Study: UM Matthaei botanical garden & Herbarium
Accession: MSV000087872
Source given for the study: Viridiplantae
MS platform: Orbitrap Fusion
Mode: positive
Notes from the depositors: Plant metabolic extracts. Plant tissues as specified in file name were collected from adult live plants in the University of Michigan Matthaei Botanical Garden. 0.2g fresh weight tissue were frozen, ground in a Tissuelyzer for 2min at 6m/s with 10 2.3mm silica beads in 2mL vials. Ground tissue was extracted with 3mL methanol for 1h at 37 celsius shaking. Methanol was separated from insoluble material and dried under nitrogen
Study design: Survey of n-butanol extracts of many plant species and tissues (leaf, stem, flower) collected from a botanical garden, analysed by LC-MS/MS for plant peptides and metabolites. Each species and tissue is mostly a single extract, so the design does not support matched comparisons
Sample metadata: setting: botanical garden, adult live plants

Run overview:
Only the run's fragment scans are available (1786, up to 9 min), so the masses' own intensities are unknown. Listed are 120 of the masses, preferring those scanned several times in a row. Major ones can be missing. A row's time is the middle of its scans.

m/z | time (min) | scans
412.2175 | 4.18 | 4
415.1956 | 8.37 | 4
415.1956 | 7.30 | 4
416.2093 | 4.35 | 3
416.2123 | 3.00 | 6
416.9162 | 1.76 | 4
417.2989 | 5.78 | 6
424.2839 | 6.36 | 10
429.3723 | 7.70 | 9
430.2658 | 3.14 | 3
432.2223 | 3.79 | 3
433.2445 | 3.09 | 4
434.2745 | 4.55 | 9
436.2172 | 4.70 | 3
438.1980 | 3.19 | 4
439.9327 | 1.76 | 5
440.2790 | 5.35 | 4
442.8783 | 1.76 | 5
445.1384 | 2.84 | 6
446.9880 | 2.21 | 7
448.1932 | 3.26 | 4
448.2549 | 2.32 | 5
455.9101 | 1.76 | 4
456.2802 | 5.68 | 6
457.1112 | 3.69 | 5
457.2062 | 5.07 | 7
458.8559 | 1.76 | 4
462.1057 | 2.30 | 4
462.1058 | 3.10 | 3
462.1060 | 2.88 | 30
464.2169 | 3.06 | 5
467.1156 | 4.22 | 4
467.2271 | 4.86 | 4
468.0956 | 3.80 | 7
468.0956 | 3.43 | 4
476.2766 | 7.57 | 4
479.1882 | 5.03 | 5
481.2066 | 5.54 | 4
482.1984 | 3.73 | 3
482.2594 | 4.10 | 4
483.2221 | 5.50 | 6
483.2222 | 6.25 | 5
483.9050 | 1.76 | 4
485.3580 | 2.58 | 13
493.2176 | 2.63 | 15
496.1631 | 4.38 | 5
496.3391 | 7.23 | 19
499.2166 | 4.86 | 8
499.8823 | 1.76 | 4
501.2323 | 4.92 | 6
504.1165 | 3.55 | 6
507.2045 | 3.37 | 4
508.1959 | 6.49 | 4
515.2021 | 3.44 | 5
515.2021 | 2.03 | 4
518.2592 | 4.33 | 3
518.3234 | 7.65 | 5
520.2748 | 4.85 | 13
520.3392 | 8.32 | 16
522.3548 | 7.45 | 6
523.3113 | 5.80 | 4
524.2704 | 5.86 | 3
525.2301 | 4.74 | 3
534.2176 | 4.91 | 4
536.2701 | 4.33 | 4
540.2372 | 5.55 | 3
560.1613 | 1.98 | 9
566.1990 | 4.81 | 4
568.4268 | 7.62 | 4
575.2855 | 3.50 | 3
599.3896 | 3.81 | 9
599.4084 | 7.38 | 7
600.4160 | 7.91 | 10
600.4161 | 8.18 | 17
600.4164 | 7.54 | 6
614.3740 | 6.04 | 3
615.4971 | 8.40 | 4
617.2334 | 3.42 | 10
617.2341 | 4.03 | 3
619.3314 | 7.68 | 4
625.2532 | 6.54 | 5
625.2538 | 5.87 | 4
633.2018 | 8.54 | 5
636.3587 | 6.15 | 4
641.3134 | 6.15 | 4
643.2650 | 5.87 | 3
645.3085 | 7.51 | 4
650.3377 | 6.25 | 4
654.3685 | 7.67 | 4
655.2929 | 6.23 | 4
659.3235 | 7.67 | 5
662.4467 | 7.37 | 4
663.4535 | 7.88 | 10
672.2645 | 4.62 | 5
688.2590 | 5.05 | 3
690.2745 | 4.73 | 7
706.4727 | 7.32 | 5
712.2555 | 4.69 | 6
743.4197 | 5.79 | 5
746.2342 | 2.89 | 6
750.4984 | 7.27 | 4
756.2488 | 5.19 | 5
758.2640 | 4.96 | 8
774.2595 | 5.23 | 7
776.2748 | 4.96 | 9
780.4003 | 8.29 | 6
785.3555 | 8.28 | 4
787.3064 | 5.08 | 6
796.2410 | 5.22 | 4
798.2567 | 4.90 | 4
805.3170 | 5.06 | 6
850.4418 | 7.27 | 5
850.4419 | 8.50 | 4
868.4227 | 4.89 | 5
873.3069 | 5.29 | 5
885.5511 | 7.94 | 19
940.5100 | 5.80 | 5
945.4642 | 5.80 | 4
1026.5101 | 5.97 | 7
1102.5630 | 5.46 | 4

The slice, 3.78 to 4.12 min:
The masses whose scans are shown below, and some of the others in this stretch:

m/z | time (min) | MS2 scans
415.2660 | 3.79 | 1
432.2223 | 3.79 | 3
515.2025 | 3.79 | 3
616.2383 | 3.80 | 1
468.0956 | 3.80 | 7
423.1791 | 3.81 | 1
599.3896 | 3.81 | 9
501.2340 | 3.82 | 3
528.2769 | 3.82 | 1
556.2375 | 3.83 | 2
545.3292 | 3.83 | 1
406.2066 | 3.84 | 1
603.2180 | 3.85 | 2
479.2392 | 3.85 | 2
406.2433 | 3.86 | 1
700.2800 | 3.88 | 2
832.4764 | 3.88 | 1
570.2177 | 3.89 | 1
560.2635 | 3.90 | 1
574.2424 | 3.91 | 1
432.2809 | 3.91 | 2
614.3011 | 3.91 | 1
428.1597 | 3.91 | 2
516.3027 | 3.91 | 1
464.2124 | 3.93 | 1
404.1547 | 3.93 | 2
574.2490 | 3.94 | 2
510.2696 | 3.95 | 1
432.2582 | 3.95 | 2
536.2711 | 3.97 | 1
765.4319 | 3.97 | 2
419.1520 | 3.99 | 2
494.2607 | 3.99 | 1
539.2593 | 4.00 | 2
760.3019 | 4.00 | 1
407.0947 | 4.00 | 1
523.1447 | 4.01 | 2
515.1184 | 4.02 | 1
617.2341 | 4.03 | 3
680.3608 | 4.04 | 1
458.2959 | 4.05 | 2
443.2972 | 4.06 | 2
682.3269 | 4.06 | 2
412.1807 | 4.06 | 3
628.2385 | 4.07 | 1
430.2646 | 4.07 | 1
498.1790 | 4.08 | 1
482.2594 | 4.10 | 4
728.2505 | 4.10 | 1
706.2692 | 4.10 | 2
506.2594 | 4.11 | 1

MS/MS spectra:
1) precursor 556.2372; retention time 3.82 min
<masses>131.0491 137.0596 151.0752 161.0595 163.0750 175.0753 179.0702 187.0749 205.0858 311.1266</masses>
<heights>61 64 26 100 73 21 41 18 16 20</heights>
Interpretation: [M+NH4]+ of C26H34O12; a weak lead is COc1cc(C(OC2OC(CO)C(O)C(O)C2O)C(CO)Oc2ccc(C=CCO)cc2OC)ccc1O or something close to it. Confidence 0.53.
Assigned peaks: 205.0858 C12H13O3+; 187.0749 C12H11O2+; 179.0702 C10H11O3+; 175.0753 C11H11O2+; 163.0750 C10H11O2+; 161.0595 C10H9O2+; 151.0752 C9H11O2+; 137.0596 C8H9O2+; 131.0491 C9H7O+

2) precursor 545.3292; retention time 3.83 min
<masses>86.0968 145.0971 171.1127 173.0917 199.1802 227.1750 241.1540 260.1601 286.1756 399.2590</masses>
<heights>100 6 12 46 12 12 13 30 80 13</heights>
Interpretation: Best ion formula, uncertain: C24H45N6O8+. Confidence 0.51.
Assigned peaks: 399.2590 C19H35N4O5+; 286.1756 C13H24N3O4+; 260.1601 C11H22N3O4+; 241.1540 C12H21N2O3+; 227.1750 C12H23N2O2+; 199.1802 C11H23N2O+; 173.0917 C7H13N2O3+; 171.1127 C8H15N2O2+; 145.0971 C6H13N2O2+; 86.0968 C5H12N+

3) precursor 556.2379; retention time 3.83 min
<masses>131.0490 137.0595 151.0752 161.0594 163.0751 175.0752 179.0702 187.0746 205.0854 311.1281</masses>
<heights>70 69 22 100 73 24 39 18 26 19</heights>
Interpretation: Composition C26H38NO12+; not identified further. Confidence 1.00.
Assigned peaks: 205.0854 C12H13O3+; 187.0746 C12H11O2+; 179.0702 C10H11O3+; 175.0752 C11H11O2+; 163.0751 C10H11O2+; 161.0594 C10H9O2+; 151.0752 C9H11O2+; 137.0595 C8H9O2+; 131.0490 C9H7O+

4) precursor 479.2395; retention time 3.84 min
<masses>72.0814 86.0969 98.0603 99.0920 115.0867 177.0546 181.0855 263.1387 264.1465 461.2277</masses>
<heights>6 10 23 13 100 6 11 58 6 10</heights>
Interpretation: Likely formula C24H34N2O8 ([M+H]+, ion C24H35N2O8+). Confidence 0.81.
Assigned peaks: 461.2277 C24H33N2O7+ loss of H2O; 263.1387 C14H19N2O3+; 181.0855 C10H13O3+; 177.0546 C10H9O3+; 115.0867 C5H11N2O+; 99.0920 C5H11N2+; 98.0603 C5H8NO+; 86.0969 C5H12N+; 72.0814 C4H10N+

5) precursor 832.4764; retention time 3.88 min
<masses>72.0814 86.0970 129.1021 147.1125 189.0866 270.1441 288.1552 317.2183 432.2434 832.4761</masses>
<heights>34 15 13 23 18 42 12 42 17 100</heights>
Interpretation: By mass alone: 147.1125 C6H15N2O2+, 129.1021 C6H13N2O+.

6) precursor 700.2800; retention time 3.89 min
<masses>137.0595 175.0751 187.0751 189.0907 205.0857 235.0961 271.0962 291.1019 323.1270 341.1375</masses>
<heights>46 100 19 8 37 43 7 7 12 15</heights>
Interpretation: Putatively Pinoresinol diglucoside (C32H42O16, [M+NH4]+): COc1cc(C2OCC3C(c4ccc(OC5OC(CO)C(O)C(O)C5O)c(OC)c4)OCC23)ccc1OC1OC(CO)C(O)C(O)C1O A positional isomer or stereoisomer could give the same spectrum.
Assigned peaks: 341.1375 C20H21O5+; 323.1270 C20H19O4+; 291.1019 C19H15O3+; 271.0962 C16H15O4+; 235.0961 C13H15O4+; 205.0857 C12H13O3+; 189.0907 C12H13O2+; 187.0751 C12H11O2+; 175.0751 C11H11O2+; 137.0595 C8H9O2+

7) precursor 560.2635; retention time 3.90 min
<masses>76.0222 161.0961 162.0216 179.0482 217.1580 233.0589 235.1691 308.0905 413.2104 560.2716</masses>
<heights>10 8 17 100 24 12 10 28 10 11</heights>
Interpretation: Likely formula C25H41N3O9S ([M+H]+, ion C25H42N3O9S+). Confidence 0.83. Class: Carboxylic acids and derivatives.
Assigned peaks: 413.2104 C20H33N2O5S+; 308.0905 C10H18N3O6S+; 235.1691 C15H23O2+; 217.1580 C15H21O+; 162.0216 C5H8NO3S+; 161.0961 C11H13O+; 76.0222 C2H6NS+

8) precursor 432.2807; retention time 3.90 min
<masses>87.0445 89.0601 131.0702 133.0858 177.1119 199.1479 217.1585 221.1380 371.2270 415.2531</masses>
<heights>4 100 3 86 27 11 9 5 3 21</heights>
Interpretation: [M+NH4]+ of C18H38O10, probably Nonaethylene glycol, OCCOCCOCCOCCOCCOCCOCCOCCOCCO. Confidence 0.88.
Structure candidates for C18H38O10 [M+NH4]+, most likely first: Nonaethylene glycol, OCCOCCOCCOCCOCCOCCOCCOCCOCCO 88%; something else 12%
Assigned peaks: 415.2531 C18H39O10+ loss of NH3; 221.1380 C10H21O5+ (piece *CCOCCOCCOCCOCCO); 217.1585 C15H21O+; 199.1479 C15H19+; 177.1119 C8H17O4+ (piece *CCOCCOCCOCCO); 133.0858 C6H13O3+ (piece *CCOCCOCCO); 89.0601 C4H9O2+ (piece *CCOCCO); 87.0445 C4H7O2+

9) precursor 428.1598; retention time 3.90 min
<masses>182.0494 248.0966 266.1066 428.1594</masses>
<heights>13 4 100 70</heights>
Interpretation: Likely formula C17H25N5O6S ([M+H]+, ion C17H26N5O6S+). Confidence 0.79.
Structure candidates for C17H25N5O6S [M+H]+, most likely first: CSc1nc(NCC=C(C)COC2OC(CO)C(O)C(O)C2O)c2[nH]cnc2n1 (in silico) 11%; something else 89%
Assigned peaks: 428.1594 C17H26N5O6S+ precursor; 266.1066 C11H16N5OS+; 182.0494 C6H8N5S+

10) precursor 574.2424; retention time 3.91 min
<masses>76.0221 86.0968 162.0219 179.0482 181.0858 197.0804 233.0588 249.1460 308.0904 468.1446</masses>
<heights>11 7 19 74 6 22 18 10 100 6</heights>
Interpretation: Likely formula C25H39N3O10S ([M+H]+, ion C25H40N3O10S+). Confidence 0.88.
Assigned peaks: 308.0904 C10H18N3O6S+; 197.0804 C10H13O4+; 181.0858 C10H13O3+; 162.0219 C5H8NO3S+; 86.0968 C5H12N+; 76.0221 C2H6NS+

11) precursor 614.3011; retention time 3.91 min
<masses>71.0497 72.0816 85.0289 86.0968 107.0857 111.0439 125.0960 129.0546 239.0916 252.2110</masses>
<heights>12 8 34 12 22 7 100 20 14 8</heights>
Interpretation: Formula candidates: C26H48NO15+ 0.81. Assuming C26H48NO15+: fragments: 239.0916 C12H15O5+, 129.0546 C6H9O3+, 125.0960 C8H13O+, 111.0439 C6H7O2+, 107.0857 C8H11+, 85.0289 C4H5O2+, 71.0497 C4H7O+.

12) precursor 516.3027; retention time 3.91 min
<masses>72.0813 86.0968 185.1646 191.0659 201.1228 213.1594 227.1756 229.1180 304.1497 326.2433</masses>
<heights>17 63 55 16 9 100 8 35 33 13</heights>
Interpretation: Likely formula C23H41N5O8 ([M+H]+, ion C23H42N5O8+). Confidence 0.97. Class: Polypeptides.
Assigned peaks: 326.2433 C17H32N3O3+; 304.1497 C12H22N3O6+; 229.1180 C10H17N2O4+; 227.1756 C12H23N2O2+; 213.1594 C11H21N2O2+; 201.1228 C9H17N2O3+; 191.0659 C6H11N2O5+; 185.1646 C10H21N2O+; 86.0968 C5H12N+; 72.0813 C4H10N+

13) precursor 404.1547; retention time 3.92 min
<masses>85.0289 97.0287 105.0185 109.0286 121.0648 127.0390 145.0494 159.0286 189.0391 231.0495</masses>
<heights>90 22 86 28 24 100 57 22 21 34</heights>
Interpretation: Level 3: related to the [M+NH4]+ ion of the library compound, Cc1cc(OC2OC(COC(=O)CC(=O)O)C(O)C(O)C2O)c(C(C)C)cc1O, with -C2H4 (-28.0313 Da). Likely C17H22O10, observed as [M+NH4]+. The link is tentative.
Assigned peaks: 231.0495 C9H11O7+; 189.0391 C7H9O6+; 159.0286 C6H7O5+; 145.0494 C6H9O4+; 127.0390 C6H7O3+; 121.0648 C8H9O+; 109.0286 C6H5O2+; 105.0185 C3H5O4+; 97.0287 C5H5O2+; 85.0289 C4H5O2+

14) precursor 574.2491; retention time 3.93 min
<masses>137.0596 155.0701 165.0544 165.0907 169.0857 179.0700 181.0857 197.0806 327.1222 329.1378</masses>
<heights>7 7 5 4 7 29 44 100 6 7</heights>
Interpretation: Likely formula C26H36O13 ([M+NH4]+, ion C26H40NO13+). Confidence 1.00.
Assigned peaks: 197.0806 C10H13O4+; 181.0857 C10H13O3+; 179.0700 C10H11O3+; 169.0857 C9H13O3+; 165.0544 C9H9O3+; 155.0701 C8H11O3+; 137.0596 C8H9O2+

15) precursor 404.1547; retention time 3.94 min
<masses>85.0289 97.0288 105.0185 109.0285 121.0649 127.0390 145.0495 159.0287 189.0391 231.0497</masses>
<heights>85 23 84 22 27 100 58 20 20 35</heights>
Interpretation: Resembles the [M+NH4]+ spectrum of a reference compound (Cc1cc(OC2OC(COC(=O)CC(=O)O)C(O)C(O)C2O)c(C(C)C)cc1O, m/z 432.1864); the precursor differs by -C2H4. Likely C17H22O10, observed as [M+NH4]+. The link is tentative.
Assigned peaks: 231.0497 C9H11O7+; 189.0391 C7H9O6+; 159.0287 C6H7O5+; 145.0495 C6H9O4+; 127.0390 C6H7O3+; 121.0649 C8H9O+; 109.0285 C6H5O2+; 105.0185 C3H5O4+; 97.0288 C5H5O2+; 85.0289 C4H5O2+

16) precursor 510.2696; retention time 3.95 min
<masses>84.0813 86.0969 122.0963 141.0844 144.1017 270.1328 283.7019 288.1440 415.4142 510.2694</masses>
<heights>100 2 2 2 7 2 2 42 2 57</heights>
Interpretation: By mass alone: 144.1017 C7H14NO2+, 84.0813 C5H10N+. Formula candidates: C26H40NO9+ 0.75.

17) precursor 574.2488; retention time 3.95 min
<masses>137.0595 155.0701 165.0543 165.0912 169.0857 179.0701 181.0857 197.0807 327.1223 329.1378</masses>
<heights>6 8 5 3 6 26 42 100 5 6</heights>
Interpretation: Likely formula C26H36O13 ([M+NH4]+, ion C26H40NO13+). Confidence 1.00.
Assigned peaks: 197.0807 C10H13O4+; 181.0857 C10H13O3+; 179.0701 C10H11O3+; 169.0857 C9H13O3+; 165.0543 C9H9O3+; 155.0701 C8H11O3+; 137.0595 C8H9O2+

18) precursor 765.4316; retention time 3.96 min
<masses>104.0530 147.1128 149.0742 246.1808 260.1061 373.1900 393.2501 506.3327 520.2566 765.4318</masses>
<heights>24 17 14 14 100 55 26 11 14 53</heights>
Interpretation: [M+H]+ of C36H60N8O8S; a weak lead is CCC(C)C(NC(=O)C(CCC(N)=O)NC(=O)C(N)CCSC)C(=O)NC(Cc1ccccc1)C(=O)NC(C(=O)NC(CCCCN)C(=O)O)C(C)C or something close to it. Confidence 0.52.
Structure candidates for C36H60N8O8S [M+H]+, most likely first: CCC(C)C(NC(=O)C(CCC(N)=O)NC(=O)C(N)CCSC)C(=O)NC(Cc1ccccc1)C(=O)NC(C(=O)NC(CCCCN)C(=O)O)C(C)C 35%; something else 65%
Assigned peaks: 765.4318 C36H61N8O8S+ precursor; 246.1808 C11H24N3O3+; 149.0742 C5H13N2OS+; 147.1128 C6H15N2O2+; 104.0530 C4H10NS+

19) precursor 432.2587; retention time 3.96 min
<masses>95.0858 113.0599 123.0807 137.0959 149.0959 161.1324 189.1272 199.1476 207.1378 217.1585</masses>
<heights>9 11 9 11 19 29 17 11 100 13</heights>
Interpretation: Likely formula C21H34O8 ([M+NH4]+, ion C21H38NO8+). Confidence 0.91.
Assigned peaks: 217.1585 C15H21O+; 207.1378 C13H19O2+; 199.1476 C15H19+; 189.1272 C13H17O+; 161.1324 C12H17+; 149.0959 C10H13O+; 137.0959 C9H13O+; 123.0807 C8H11O+; 113.0599 C6H9O2+; 95.0858 C7H11+

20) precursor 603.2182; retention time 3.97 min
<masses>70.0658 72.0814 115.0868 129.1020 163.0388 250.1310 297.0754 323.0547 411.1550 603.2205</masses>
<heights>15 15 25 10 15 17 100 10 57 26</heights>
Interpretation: Best ion formula, uncertain: C29H35N2O12+. Confidence 0.70.
Assigned peaks: 603.2205 C29H35N2O12+ precursor; 411.1550 C22H23N2O6+; 323.0547 C18H11O6+; 297.0754 C17H13O5+; 250.1310 C13H18N2O3+•; 163.0388 C9H7O3+; 129.1020 C6H13N2O+; 115.0868 C5H11N2O+; 72.0814 C4H10N+; 70.0658 C4H8N+

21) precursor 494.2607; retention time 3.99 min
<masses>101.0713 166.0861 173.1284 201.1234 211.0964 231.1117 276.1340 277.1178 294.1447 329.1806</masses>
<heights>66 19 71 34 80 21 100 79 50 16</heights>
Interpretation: Likely formula C23H35N5O7 ([M+H]+, ion C23H36N5O7+). Confidence 1.00.
Structure candidates for C23H35N5O7 [M+H]+, most likely first: CC(C)C(NC(=O)C(N)C(C)O)C(=O)NC(CCC(N)=O)C(=O)NC(Cc1ccccc1)C(=O)O (in silico) 20%; something else 80%
Assigned peaks: 294.1447 C14H20N3O4+; 277.1178 C14H17N2O4+; 276.1340 C14H18N3O3+; 231.1117 C11H13N5O+•; 211.0964 C11H15O4+; 201.1234 C9H17N2O3+; 173.1284 C8H17N2O2+; 166.0861 C9H12NO2+; 101.0713 C4H9N2O+

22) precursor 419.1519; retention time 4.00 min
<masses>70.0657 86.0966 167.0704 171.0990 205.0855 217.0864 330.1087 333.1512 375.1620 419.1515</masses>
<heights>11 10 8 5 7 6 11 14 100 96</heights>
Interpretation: Neutral losses: CO2 to 375.1620, C3H2O3 to 333.1512. By mass alone: 167.0704 C9H11O3+, 86.0966 C5H12N+.

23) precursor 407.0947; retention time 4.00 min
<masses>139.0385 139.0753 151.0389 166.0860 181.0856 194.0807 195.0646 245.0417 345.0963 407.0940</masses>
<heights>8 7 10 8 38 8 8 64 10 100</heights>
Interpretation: Likely formula C17H20O10 ([M+Na]+, ion C17H20NaO10+). Confidence 0.94.
Assigned peaks: 407.0940 C17H20NaO10+ precursor; 245.0417 C11H10NaO5+; 195.0646 C10H11O4+; 181.0856 C10H13O3+; 151.0389 C8H7O3+; 139.0753 C8H11O2+; 139.0385 C7H7O3+

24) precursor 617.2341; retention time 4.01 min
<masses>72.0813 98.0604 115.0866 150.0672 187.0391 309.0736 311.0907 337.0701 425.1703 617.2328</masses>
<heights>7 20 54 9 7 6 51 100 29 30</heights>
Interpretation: Formula candidates: C30H37N2O12+ 0.52; C31H33N6O8+ 0.29. If right, neutral C30H36N2O12, [M+H]+. Assuming C30H37N2O12+: assigned ions: 425.1703 C23H25N2O6+, 337.0701 C19H13O6+, 311.0907 C18H15O5+, 187.0391 C11H7O3+, 115.0866 C5H11N2O+, 98.0604 C5H8NO+, 72.0813 C4H10N+.

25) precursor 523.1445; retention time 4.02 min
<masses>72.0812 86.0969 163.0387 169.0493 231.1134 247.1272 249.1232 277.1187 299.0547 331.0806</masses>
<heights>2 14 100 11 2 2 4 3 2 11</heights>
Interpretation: By mass alone: 86.0969 C5H12N+.

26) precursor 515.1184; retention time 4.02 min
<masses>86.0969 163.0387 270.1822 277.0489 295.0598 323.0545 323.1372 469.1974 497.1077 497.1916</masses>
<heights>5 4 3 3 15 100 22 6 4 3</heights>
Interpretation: Composition C25H23O12+; not identified further. Confidence 0.97.
Assigned peaks: 323.0545 C18H11O6+; 295.0598 C17H11O5+; 163.0387 C9H7O3+

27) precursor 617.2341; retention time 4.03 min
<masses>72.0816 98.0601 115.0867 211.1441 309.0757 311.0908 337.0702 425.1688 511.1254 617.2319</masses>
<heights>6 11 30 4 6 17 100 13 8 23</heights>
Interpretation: Formula only (level 4): C32H33FN6O4S, [M+H]+.
Assigned peaks: 617.2319 C32H34FN6O4S+ precursor; 337.0702 C20H14FO2S+; 309.0757 C11H13N6O3S+; 115.0867 C5H11N2O+; 98.0601 C5H8NO+; 72.0816 C4H10N+

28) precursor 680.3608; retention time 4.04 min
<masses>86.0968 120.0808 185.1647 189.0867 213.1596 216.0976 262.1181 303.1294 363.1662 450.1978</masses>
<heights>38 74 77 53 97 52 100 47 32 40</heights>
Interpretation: Likely formula C31H49N7O10 ([M+H]+, ion C31H50N7O10+). Confidence 1.00.
Assigned peaks: 450.1978 C20H28N5O7+; 363.1662 C17H23N4O5+; 262.1181 C13H16N3O3+; 216.0976 C8H14N3O4+; 213.1596 C11H21N2O2+; 189.0867 C7H13N2O4+; 185.1647 C10H21N2O+; 120.0808 C8H10N+; 86.0968 C5H12N+

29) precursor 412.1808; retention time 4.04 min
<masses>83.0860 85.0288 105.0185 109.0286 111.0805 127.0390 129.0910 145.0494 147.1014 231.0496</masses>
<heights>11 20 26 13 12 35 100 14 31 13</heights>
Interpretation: Likely formula C16H26O11 ([M+NH4]+, ion C16H30NO11+). Confidence 0.99.
Assigned peaks: 147.1014 C7H15O3+; 145.0494 C6H9O4+; 129.0910 C7H13O2+; 127.0390 C6H7O3+; 111.0805 C7H11O+; 109.0286 C6H5O2+; 105.0185 C3H5O4+; 85.0288 C4H5O2+; 83.0860 C6H11+

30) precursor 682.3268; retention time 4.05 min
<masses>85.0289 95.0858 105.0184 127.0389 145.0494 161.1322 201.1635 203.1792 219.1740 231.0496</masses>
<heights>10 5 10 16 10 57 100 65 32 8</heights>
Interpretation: Likely formula C30H48O16 ([M+NH4]+, ion C30H52NO16+). Confidence 0.98.
Assigned peaks: 231.0496 C9H11O7+; 219.1740 C15H23O+; 203.1792 C15H23+; 201.1635 C15H21+; 161.1322 C12H17+; 145.0494 C6H9O4+; 127.0389 C6H7O3+; 105.0184 C3H5O4+; 95.0858 C7H11+; 85.0289 C4H5O2+

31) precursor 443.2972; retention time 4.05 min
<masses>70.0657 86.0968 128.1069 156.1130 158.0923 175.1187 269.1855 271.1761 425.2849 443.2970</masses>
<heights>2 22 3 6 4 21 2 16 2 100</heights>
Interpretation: Likely formula C20H38N6O5 ([M+H]+, ion C20H39N6O5+). Confidence 0.97.
Assigned peaks: 443.2970 C20H39N6O5+ precursor; 271.1761 C12H23N4O3+; 269.1855 C14H25N2O3+; 175.1187 C6H15N4O2+; 158.0923 C6H12N3O2+; 156.1130 C7H14N3O+; 128.1069 C7H14NO+; 86.0968 C5H12N+; 70.0657 C4H8N+

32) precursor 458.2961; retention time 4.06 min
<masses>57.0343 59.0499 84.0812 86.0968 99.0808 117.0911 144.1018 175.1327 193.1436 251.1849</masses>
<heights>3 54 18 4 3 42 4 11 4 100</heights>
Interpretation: Best ion formula, uncertain: C21H40N5O6+. This scan alone may not settle the call. Confidence 0.90.
Assigned peaks: 251.1849 C12H27O5+; 193.1436 C9H21O4+; 175.1327 C9H19O3+; 144.1018 C7H14NO2+; 117.0911 C6H13O2+; 84.0812 C5H10N+; 59.0499 C3H7O+

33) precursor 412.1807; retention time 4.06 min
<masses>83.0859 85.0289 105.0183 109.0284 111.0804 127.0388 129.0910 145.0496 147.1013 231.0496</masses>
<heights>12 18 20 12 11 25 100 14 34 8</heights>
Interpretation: Likely formula C16H26O11 ([M+NH4]+, ion C16H30NO11+). Confidence 0.99.
Assigned peaks: 147.1013 C7H15O3+; 145.0496 C6H9O4+; 129.0910 C7H13O2+; 127.0388 C6H7O3+; 111.0804 C7H11O+; 109.0284 C6H5O2+; 105.0183 C3H5O4+; 85.0289 C4H5O2+; 83.0859 C6H11+

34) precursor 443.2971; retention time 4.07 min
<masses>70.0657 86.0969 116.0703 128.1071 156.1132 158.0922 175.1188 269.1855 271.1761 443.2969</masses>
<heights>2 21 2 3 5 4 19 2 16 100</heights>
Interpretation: Likely formula C20H38N6O5 ([M+H]+, ion C20H39N6O5+). Confidence 0.97.
Assigned peaks: 443.2969 C20H39N6O5+ precursor; 271.1761 C12H23N4O3+; 269.1855 C14H25N2O3+; 175.1188 C6H15N4O2+; 158.0922 C6H12N3O2+; 156.1132 C7H14N3O+; 128.1071 C7H14NO+; 116.0703 C5H10NO2+; 86.0969 C5H12N+; 70.0657 C4H8N+

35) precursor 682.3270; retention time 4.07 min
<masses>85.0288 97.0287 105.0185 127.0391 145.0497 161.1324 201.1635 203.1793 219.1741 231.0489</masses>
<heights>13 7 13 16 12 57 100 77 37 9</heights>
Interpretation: Likely formula C30H48O16 ([M+NH4]+, ion C30H52NO16+). Confidence 0.97.
Assigned peaks: 219.1741 C15H23O+; 203.1793 C15H23+; 201.1635 C15H21+; 161.1324 C12H17+; 145.0497 C6H9O4+; 127.0391 C6H7O3+; 105.0185 C3H5O4+; 97.0287 C5H5O2+; 85.0288 C4H5O2+

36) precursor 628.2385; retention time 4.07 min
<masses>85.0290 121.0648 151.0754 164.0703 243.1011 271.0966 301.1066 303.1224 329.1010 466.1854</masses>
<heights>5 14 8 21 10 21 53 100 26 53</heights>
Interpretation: Likely formula C32H37NO12 ([M+H]+, ion C32H38NO12+). Confidence 0.91.
Assigned peaks: 466.1854 C26H28NO7+; 329.1010 C18H17O6+; 303.1224 C17H19O5+; 301.1066 C17H17O5+; 271.0966 C16H15O4+; 243.1011 C15H15O3+; 164.0703 C9H10NO2+; 151.0754 C9H11O2+; 121.0648 C8H9O+; 85.0290 C4H5O2+

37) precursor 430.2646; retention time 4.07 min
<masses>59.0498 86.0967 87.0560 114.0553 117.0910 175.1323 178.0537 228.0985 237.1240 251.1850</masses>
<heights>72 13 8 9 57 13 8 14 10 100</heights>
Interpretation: By mass alone: 117.0910 C6H13O2+, 114.0553 C5H8NO2+, 86.0967 C5H12N+.

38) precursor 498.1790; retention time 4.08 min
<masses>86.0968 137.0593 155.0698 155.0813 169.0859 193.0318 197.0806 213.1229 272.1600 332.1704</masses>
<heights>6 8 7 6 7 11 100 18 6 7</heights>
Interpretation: Best ion formula, uncertain: C23H32NO9S+. This ion alone may not settle the call. Confidence 0.53.
Assigned peaks: 332.1704 C15H26NO7+; 197.0806 C10H13O4+; 193.0318 C10H9O2S+; 169.0859 C9H13O3+; 155.0698 C8H11O3+; 137.0593 C8H9O2+; 86.0968 C5H12N+

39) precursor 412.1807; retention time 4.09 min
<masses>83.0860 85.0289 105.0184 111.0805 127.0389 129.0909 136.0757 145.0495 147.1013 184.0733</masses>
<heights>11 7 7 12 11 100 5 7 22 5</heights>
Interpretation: Likely formula C16H26O11 ([M+NH4]+, ion C16H30NO11+). Confidence 0.99.
Assigned peaks: 147.1013 C7H15O3+; 145.0495 C6H9O4+; 129.0909 C7H13O2+; 127.0389 C6H7O3+; 111.0805 C7H11O+; 105.0184 C3H5O4+; 85.0289 C4H5O2+; 83.0860 C6H11+

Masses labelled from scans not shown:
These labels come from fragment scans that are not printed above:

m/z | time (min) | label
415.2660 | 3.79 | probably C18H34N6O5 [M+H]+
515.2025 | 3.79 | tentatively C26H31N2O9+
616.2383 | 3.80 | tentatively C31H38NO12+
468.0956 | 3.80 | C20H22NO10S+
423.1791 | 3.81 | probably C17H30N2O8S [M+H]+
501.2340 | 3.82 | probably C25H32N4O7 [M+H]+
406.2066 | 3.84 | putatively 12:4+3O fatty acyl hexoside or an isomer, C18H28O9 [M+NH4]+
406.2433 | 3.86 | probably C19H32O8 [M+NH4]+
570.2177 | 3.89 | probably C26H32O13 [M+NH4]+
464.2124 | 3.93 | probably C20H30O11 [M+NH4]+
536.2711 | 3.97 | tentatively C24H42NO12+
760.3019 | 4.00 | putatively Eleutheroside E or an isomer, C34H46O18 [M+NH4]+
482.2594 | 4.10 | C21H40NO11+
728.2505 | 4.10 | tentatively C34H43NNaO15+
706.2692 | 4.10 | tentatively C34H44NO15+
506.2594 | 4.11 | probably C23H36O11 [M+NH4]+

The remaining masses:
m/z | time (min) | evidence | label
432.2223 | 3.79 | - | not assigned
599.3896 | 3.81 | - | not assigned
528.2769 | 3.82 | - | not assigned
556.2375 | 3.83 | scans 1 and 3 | tentatively COc1cc(C(OC2OC(CO)C(O)C(O)C2O)C(CO)Oc2ccc(C=CCO)cc2OC)ccc1O or an isomer, C26H34O12 [M+NH4]+
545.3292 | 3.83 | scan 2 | tentatively C24H45N6O8+
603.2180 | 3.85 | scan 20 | tentatively C29H35N2O12+
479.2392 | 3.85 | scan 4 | probably C24H34N2O8 [M+H]+
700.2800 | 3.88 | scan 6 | putatively Pinoresinol diglucoside or an isomer, C32H42O16 [M+NH4]+
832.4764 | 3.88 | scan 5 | not assigned
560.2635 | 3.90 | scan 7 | probably C25H41N3O9S [M+H]+
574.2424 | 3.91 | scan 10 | probably C25H39N3O10S [M+H]+
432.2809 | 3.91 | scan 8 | likely Nonaethylene glycol, C18H38O10 [M+NH4]+, usually a lab contaminant
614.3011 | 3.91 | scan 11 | not assigned
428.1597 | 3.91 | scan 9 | probably C17H25N5O6S [M+H]+
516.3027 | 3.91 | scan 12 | probably C23H41N5O8 [M+H]+
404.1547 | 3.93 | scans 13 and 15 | probably C17H22O10 [M+NH4]+
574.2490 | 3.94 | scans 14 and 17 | probably C26H36O13 [M+NH4]+
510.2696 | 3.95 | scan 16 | not assigned
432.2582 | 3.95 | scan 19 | probably C21H34O8 [M+NH4]+
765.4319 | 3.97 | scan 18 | tentatively CCC(C)C(NC(=O)C(CCC(N)=O)NC(=O)C(N)CCSC)C(=O)NC(Cc1ccccc1)C(=O)NC(C(=O)NC(CCCCN)C(=O)O)C(C)C or an isomer, C36H60N8O8S [M+H]+
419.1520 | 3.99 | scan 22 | not assigned
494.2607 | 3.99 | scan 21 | probably C23H35N5O7 [M+H]+
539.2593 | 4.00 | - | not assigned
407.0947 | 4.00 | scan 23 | probably C17H20O10 [M+Na]+
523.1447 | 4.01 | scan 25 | not assigned
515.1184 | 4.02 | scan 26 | C25H23O12+
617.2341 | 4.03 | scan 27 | probably C32H33FN6O4S [M+H]+
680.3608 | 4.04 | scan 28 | probably C31H49N7O10 [M+H]+
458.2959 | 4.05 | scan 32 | tentatively C21H40N5O6+
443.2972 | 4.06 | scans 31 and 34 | probably C20H38N6O5 [M+H]+
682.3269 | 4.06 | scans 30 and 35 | probably C30H48O16 [M+NH4]+
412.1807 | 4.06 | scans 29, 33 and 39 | probably C16H26O11 [M+NH4]+
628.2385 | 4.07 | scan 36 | probably C32H37NO12 [M+H]+
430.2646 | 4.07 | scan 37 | not assigned
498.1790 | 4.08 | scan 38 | tentatively C23H32NO9S+